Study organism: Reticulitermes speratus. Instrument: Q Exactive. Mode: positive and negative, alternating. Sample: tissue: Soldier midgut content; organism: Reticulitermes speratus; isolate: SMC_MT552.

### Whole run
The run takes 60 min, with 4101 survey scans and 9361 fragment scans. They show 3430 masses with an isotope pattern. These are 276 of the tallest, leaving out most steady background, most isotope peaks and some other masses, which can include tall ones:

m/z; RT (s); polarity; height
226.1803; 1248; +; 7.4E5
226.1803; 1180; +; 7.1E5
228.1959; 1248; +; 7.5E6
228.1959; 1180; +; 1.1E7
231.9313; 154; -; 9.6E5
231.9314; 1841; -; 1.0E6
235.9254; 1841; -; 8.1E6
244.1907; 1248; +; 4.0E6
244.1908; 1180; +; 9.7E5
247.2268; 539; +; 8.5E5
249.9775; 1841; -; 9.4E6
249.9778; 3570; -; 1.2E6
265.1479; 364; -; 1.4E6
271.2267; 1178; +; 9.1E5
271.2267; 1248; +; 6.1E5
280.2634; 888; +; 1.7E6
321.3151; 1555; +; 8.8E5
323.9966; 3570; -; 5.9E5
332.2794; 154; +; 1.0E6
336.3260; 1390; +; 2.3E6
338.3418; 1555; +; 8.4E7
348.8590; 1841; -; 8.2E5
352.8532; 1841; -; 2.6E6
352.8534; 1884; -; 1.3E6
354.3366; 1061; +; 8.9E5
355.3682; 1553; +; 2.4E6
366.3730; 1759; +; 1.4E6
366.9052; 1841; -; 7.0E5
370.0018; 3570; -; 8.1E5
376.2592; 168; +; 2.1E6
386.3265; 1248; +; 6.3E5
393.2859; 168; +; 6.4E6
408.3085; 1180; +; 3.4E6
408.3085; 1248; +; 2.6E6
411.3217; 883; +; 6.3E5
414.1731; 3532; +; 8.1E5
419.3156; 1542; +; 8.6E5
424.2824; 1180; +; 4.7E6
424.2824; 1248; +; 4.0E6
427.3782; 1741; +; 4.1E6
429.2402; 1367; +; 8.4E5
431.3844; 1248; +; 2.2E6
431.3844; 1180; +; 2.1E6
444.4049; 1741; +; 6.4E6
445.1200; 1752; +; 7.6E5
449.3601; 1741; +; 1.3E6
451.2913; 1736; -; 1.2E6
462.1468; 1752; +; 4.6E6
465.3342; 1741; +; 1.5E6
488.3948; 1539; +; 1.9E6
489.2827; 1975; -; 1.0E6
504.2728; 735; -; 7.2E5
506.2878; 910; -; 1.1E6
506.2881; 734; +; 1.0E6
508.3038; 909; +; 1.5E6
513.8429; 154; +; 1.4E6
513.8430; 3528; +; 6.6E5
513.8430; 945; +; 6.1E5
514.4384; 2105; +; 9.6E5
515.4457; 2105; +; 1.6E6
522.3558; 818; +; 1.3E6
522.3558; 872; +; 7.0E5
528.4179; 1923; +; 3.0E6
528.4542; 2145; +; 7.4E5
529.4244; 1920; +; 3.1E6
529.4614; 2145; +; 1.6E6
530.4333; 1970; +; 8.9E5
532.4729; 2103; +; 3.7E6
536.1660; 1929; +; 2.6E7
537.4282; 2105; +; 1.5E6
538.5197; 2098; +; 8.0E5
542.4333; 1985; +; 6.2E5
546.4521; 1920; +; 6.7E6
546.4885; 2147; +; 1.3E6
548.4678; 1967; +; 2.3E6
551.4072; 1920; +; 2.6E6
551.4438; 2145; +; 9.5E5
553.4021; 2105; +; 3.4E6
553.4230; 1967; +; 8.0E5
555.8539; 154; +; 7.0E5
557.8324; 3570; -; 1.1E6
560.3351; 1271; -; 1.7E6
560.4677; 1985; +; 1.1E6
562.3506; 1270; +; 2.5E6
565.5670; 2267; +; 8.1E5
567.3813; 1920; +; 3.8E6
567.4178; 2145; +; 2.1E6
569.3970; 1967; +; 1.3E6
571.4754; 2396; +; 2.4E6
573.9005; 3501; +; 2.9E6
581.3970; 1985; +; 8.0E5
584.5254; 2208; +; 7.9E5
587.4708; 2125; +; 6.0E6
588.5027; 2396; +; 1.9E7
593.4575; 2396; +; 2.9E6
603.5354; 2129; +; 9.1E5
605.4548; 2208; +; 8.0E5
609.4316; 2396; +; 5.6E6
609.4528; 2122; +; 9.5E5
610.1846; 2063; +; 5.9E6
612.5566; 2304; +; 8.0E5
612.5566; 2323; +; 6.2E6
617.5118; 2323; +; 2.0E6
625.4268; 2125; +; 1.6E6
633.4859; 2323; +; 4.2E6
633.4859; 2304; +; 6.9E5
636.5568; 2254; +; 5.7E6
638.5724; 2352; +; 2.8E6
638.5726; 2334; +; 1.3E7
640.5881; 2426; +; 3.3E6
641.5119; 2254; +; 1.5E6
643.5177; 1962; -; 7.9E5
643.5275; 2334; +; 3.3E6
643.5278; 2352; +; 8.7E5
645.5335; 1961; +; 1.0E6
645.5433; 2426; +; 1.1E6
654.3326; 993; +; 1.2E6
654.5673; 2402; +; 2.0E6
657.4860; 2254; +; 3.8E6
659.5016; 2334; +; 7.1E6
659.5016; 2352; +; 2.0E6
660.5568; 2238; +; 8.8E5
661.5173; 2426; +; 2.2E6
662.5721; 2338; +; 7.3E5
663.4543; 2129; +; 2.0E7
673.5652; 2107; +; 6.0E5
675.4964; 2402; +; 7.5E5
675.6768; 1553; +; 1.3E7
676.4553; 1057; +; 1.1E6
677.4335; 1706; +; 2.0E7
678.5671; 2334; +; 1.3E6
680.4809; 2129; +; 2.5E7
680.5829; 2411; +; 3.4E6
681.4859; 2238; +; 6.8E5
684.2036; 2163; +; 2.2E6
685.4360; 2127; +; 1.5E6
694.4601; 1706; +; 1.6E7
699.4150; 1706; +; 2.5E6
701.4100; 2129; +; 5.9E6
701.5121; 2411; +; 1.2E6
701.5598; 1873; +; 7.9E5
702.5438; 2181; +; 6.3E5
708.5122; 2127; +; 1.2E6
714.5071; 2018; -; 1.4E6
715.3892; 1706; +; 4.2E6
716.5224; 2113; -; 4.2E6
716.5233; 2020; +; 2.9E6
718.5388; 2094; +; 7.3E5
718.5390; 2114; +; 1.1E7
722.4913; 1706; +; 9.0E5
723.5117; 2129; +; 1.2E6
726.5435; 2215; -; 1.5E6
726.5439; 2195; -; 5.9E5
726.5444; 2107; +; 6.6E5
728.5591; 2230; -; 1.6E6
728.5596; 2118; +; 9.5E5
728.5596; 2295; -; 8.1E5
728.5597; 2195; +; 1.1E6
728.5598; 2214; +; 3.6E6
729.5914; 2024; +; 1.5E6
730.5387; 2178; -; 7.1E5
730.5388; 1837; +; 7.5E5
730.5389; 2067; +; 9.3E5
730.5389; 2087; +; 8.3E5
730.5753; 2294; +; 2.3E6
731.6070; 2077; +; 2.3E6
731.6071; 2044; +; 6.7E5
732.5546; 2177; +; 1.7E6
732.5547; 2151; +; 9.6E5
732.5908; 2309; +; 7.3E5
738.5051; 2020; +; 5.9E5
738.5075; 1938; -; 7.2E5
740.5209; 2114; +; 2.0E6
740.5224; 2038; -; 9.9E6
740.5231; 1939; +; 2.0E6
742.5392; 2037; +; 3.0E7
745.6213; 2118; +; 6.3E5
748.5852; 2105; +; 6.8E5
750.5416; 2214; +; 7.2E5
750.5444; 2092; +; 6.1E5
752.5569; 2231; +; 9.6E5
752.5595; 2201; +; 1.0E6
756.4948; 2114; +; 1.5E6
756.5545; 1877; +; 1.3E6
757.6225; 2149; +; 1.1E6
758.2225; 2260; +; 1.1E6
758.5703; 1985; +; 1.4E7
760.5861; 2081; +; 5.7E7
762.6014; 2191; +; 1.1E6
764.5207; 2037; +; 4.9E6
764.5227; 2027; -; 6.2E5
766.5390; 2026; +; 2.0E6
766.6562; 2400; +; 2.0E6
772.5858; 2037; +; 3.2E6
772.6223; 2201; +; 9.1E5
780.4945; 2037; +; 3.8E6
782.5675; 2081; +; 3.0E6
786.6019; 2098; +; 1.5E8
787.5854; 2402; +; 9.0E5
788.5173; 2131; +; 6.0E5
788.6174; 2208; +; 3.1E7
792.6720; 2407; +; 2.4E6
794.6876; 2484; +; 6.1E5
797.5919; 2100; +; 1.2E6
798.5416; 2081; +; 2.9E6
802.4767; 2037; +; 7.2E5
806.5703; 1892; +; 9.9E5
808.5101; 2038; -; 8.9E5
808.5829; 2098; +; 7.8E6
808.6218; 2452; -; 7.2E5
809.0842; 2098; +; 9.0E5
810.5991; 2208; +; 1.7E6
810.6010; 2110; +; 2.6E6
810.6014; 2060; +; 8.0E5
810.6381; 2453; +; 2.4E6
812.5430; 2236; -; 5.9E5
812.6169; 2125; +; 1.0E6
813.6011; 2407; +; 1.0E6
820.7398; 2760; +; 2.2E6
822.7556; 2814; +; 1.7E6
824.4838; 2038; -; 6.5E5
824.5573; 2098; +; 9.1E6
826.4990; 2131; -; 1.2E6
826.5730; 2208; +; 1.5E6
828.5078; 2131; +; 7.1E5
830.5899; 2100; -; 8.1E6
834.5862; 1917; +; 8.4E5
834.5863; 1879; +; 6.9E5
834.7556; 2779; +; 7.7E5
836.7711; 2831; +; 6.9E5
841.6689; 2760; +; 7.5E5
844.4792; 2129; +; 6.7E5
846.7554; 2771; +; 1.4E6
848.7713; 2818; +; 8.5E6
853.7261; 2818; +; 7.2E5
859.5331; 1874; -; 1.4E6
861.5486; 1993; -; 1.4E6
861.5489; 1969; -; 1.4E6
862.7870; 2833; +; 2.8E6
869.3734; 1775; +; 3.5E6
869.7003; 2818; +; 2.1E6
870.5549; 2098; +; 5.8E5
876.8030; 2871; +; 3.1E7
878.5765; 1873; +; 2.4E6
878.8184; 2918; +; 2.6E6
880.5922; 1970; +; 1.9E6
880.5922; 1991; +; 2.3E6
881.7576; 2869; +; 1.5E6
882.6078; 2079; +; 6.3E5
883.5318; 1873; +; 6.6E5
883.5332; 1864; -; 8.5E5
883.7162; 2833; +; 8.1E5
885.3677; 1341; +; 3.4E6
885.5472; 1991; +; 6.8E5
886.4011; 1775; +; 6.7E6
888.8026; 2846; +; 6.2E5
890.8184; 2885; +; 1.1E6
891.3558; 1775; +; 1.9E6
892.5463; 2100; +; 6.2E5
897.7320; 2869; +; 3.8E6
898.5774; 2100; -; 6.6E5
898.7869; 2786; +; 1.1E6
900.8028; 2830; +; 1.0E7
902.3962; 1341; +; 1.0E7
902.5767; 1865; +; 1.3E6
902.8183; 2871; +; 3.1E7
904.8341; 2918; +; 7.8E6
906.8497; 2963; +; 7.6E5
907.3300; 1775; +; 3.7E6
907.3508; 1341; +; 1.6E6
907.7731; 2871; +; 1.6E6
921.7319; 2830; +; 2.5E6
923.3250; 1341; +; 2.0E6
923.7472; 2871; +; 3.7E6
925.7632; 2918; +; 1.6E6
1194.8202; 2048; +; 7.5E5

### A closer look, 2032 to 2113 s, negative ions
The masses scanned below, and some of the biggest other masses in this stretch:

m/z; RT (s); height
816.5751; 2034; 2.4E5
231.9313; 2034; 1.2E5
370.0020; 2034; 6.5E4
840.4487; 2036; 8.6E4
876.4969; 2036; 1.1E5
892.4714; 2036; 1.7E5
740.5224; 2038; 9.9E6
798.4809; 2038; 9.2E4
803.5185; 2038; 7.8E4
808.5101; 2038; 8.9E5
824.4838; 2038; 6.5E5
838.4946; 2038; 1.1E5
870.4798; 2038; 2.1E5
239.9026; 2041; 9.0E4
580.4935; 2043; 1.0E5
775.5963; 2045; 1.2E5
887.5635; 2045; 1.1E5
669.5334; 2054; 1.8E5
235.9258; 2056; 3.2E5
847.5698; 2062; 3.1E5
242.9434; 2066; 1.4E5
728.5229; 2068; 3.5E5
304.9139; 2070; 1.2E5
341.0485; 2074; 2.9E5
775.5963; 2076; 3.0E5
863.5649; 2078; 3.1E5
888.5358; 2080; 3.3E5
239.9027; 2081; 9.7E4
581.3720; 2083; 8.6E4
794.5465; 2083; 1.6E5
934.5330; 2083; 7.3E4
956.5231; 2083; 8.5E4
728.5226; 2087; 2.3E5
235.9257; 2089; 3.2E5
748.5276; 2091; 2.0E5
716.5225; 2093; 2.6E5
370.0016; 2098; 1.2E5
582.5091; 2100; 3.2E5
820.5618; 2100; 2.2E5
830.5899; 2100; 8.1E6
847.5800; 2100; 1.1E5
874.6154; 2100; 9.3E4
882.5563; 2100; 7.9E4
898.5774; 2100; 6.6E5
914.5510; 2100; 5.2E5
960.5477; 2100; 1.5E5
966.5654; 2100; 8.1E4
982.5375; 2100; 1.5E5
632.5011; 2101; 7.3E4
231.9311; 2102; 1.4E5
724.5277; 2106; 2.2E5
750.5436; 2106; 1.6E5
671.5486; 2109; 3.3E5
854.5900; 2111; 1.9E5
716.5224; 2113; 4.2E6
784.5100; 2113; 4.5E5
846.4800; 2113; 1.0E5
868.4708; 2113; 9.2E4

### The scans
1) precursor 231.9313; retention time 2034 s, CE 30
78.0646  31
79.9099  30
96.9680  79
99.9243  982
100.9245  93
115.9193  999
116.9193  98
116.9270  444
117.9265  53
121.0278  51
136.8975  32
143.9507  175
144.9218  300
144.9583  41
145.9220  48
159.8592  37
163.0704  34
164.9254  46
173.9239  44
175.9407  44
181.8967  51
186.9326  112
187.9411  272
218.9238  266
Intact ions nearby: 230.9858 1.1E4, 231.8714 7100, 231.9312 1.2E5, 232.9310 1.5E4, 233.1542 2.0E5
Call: Likely inorganic or metal-containing ion. Confidence 0.80.

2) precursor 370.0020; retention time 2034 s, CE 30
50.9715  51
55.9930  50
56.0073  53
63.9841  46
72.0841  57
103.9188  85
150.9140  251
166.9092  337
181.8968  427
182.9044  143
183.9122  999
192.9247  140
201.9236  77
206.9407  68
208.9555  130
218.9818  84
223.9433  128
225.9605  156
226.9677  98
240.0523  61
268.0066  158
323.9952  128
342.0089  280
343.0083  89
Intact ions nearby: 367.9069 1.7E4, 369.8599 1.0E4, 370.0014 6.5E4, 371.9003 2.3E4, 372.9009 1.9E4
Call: Likely inorganic or metal-containing ion. Confidence 0.80.

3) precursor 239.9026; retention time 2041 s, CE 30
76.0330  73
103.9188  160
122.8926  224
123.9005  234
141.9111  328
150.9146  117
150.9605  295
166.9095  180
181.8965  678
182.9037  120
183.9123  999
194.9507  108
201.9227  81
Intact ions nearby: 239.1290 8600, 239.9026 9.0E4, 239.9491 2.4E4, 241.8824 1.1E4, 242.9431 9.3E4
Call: Likely inorganic or metal-containing ion. Confidence 0.80.

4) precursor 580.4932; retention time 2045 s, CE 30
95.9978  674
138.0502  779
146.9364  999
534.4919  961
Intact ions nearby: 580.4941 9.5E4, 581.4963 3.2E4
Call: Tentative composition C35H66NO5-. A better scan would help confirm this. Much of the strong signal is not assigned to this ion.

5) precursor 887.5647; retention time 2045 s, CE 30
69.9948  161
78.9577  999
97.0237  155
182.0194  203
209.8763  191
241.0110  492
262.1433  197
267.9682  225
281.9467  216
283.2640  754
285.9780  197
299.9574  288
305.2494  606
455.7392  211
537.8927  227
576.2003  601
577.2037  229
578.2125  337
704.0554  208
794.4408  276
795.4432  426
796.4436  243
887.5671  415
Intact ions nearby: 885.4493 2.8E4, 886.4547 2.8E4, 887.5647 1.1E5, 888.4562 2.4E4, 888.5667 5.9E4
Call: Tentative composition C47H84O13P-.

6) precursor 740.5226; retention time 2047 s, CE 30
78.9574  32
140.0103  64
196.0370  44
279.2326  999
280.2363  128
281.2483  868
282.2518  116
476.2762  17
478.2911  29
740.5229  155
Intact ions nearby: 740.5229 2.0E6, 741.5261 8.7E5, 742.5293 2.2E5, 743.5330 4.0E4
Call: Ion formula C41H75NO8P-; adduct and structure open.

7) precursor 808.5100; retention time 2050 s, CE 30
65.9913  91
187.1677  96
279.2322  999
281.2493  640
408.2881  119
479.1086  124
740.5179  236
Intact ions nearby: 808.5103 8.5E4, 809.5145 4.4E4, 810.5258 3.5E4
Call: Appears at about the same time as scan 6, and the two masses fit one molecule, C41H76NO8P, as [M-H]- there and [M-H+HCOONa]- here. Likely the lipid PE 36:3 (C41H76NO8P, [M-H+HCOONa]-). Another ion of the same compound would help confirm this. Confidence 0.81.
Annotated peaks:
- 281.2493 = C18H33O2-
- 279.2322 = C16H32NaO2-

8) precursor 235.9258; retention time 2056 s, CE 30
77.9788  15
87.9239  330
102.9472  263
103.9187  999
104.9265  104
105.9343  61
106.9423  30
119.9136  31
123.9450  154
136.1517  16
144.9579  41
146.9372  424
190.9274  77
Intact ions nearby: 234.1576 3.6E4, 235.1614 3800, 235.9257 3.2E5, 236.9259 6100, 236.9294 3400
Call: Likely inorganic or metal-containing ion. Confidence 0.80.

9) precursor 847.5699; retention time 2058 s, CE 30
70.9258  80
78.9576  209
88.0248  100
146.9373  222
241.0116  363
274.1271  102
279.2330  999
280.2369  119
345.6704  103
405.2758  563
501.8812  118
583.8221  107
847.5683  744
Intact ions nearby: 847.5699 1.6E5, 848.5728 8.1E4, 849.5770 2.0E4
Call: Ion C45H84O12P-, likely [M-H]- of C45H85O12P; structure open.

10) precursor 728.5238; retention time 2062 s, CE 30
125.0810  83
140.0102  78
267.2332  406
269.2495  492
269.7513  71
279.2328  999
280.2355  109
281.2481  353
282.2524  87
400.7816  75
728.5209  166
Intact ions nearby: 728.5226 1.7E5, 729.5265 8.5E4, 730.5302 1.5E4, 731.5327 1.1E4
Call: Ion formula C40H75NO8P-; adduct and structure open.

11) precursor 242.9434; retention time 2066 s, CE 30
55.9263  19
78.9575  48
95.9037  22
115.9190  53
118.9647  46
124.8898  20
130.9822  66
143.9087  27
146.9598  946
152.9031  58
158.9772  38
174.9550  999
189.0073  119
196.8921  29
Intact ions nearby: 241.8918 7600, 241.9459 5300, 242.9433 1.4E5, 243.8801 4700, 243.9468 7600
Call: Likely inorganic or metal-containing ion. A better scan would help confirm this. Confidence 0.78.

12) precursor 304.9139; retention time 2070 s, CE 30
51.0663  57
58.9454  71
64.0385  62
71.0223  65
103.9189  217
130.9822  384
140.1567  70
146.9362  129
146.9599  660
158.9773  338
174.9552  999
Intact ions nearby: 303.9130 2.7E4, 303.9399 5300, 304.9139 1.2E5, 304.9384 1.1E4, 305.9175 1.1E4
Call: Likely inorganic or metal-containing ion. Confidence 0.80.

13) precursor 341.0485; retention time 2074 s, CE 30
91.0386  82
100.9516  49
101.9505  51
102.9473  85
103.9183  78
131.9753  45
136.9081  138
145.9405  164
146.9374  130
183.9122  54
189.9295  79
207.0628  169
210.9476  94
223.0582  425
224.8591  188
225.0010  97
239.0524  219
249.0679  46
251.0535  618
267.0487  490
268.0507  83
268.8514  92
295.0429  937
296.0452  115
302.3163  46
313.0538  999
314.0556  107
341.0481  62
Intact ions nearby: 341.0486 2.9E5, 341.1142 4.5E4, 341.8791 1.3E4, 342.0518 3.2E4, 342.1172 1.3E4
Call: Mass differences fit CO to 313.0538, CH2O2 to 295.0429, C2H2O3 to 267.0487. Tentative formulas, best first: C10H17N2O7S2- 0.30.

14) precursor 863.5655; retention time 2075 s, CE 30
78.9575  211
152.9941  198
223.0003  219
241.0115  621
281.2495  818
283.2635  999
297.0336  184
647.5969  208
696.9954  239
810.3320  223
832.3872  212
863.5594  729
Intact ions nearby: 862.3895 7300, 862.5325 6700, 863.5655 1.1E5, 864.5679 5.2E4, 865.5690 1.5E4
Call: The fragments point to phosphatidylinositol: PI 18:0_18:1, C45H85O13P, [M-H]-.
Annotated peaks:
- 863.5594 = C45H84O13P- (precursor)
- 297.0336 = C16H10O4P-
- 281.2495 = C18H33O2-

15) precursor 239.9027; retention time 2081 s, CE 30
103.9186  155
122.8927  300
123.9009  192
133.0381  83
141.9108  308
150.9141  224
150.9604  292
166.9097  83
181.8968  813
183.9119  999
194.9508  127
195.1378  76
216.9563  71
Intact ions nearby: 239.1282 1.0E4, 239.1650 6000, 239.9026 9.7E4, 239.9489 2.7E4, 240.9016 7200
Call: Likely inorganic or metal-containing ion. Confidence 0.80.

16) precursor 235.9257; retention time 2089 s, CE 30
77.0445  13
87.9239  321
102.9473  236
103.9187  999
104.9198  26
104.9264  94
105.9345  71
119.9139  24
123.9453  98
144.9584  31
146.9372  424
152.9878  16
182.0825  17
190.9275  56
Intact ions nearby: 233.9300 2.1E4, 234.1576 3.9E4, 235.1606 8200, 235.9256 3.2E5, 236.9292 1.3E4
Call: Likely inorganic or metal-containing ion. Confidence 0.80.

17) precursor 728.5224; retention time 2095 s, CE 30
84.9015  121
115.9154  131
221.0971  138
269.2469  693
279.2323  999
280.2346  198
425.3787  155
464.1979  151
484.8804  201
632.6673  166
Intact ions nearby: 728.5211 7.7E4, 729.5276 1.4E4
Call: Tentative composition C40H75NO8P-. A better scan would help confirm this.

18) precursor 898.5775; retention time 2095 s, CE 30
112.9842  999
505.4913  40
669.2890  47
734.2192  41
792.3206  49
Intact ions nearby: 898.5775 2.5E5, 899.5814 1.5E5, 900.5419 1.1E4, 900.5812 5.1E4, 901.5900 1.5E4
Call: Ion formula C46H86NNaO12P-; adduct and structure open. Another ion of the same compound would help confirm this.

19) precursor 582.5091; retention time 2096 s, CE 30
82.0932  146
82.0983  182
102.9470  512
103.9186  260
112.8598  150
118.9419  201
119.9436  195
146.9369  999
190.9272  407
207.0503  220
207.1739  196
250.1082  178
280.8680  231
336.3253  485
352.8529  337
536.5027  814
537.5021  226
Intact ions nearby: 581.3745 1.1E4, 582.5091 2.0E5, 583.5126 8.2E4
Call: Likely inorganic or metal-containing ion. Confidence 0.65.

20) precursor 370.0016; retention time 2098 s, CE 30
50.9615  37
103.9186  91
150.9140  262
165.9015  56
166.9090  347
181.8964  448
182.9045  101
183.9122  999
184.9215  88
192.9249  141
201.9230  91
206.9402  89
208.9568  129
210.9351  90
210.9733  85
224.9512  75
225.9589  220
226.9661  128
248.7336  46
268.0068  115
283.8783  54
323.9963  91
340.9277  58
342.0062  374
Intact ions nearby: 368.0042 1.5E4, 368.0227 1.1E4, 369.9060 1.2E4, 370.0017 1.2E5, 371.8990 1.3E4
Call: Likely inorganic or metal-containing ion. Confidence 0.80.

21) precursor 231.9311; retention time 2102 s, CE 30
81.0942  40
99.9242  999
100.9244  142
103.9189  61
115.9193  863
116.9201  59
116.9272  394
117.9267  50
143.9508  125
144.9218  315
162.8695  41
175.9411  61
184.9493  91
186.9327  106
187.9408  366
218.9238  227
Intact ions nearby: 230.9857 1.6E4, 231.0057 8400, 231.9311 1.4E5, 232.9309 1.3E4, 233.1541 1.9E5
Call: Likely inorganic or metal-containing ion. Confidence 0.80.

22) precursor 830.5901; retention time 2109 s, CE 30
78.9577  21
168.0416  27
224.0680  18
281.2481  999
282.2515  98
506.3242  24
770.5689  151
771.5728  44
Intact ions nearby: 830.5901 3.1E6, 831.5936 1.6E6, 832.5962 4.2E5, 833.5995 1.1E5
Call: Fragments are those of a phosphatidylcholine. Mass fits PC 18:1_18:1, C44H84NO8P, as [M+HCOO]-. Double-bond positions are not determined.

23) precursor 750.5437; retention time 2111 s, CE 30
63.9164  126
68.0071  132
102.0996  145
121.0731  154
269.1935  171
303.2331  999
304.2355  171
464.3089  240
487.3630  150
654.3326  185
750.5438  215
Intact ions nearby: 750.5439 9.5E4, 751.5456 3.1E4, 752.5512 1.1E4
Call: Ion C43H77NO7P-, likely [M-H]- of C43H78NO7P; structure open. Confidence 0.93.
Annotated peaks:
- 750.5438 = C43H77NO7P- (precursor)
- 464.3089 = C27H45O4P-•
- 303.2331 = C20H31O2-

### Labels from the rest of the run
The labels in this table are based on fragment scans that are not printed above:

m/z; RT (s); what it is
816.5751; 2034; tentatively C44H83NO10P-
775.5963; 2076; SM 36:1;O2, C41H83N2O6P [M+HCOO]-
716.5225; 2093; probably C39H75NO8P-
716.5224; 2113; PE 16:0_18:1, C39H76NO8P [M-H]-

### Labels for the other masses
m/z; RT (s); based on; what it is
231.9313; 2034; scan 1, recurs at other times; probably an inorganic or metal-containing ion (perhaps background, or a peak's tail)
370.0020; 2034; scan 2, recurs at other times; probably an inorganic or metal-containing ion (perhaps background, or a peak's tail)
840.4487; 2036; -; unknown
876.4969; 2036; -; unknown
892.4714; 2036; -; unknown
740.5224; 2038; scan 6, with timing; probably [M-H]- of the molecule that gives 808.5101 (likely PE 36:3)
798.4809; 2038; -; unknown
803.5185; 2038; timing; probably [M+NO3]- of the molecule that gives 808.5101 (likely PE 36:3)
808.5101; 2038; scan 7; likely PE 36:3, C41H76NO8P [M-H+HCOONa]-
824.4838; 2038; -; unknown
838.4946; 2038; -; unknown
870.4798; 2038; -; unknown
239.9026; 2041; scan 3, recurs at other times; probably an inorganic or metal-containing ion (perhaps background, or a peak's tail)
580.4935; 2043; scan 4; tentatively C35H66NO5- (the spectrum may be mixed)
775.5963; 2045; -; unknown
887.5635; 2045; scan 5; tentatively C47H84O13P-
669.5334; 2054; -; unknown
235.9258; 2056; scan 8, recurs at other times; probably an inorganic or metal-containing ion (perhaps background, or a peak's tail)
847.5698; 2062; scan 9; probably C45H85O12P [M-H]-
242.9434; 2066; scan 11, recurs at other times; probably an inorganic or metal-containing ion (perhaps background, or a peak's tail)
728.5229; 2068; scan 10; probably C40H75NO8P-
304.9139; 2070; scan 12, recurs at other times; probably an inorganic or metal-containing ion (perhaps background, or a peak's tail)
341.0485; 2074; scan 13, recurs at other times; unknown (perhaps background, or a peak's tail)
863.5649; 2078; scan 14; PI 18:0_18:1, C45H85O13P [M-H]-
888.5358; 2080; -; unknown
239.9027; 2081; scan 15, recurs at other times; probably an inorganic or metal-containing ion (perhaps background, or a peak's tail)
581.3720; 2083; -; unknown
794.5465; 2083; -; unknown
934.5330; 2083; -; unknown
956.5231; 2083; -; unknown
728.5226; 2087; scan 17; tentatively C40H75NO8P-
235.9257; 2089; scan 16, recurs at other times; probably an inorganic or metal-containing ion (perhaps background, or a peak's tail)
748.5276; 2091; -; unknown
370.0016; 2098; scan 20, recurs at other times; probably an inorganic or metal-containing ion (perhaps background, or a peak's tail)
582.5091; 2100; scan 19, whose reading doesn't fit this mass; unknown
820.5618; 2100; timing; probably [M+Cl]- of the molecule that gives 830.5899 (PC 18:1_18:1)
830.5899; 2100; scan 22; PC 18:1_18:1, C44H84NO8P [M+HCOO]-
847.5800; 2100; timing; probably [M+NO3]- of the molecule that gives 830.5899 (PC 18:1_18:1)
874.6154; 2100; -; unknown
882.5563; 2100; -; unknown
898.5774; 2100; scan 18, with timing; probably [M+HCOO+HCOONa]- of the molecule that gives 830.5899 (PC 18:1_18:1)
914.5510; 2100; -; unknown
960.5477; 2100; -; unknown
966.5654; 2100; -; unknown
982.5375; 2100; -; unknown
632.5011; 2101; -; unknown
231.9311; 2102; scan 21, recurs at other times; probably an inorganic or metal-containing ion (perhaps background, or a peak's tail)
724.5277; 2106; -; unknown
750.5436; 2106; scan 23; probably C43H78NO7P [M-H]-
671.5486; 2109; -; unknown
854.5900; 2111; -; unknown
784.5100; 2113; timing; probably [M-H+HCOONa]- of the molecule that gives 716.5224 (PE 16:0_18:1)
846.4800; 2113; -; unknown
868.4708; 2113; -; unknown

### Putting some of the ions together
- At 2038 s, 3 masses probably come from one molecule, likely PE 36:3 (C41H76NO8P): 808.5101 [M-H+HCOONa]-, 740.5224 [M-H]- and 803.5185 [M+NO3]-.
- At 2100 s, 4 masses probably come from one molecule, PC 18:1_18:1 (C44H84NO8P): 830.5899 [M+HCOO]-, 820.5618 [M+Cl]-, 847.5800 [M+NO3]- and 898.5774 [M+HCOO+HCOONa]-.
- At 2113 s, 2 masses probably come from one molecule, PE 16:0_18:1 (C39H76NO8P): 716.5224 [M-H]- and 784.5100 [M-H+HCOONa]-.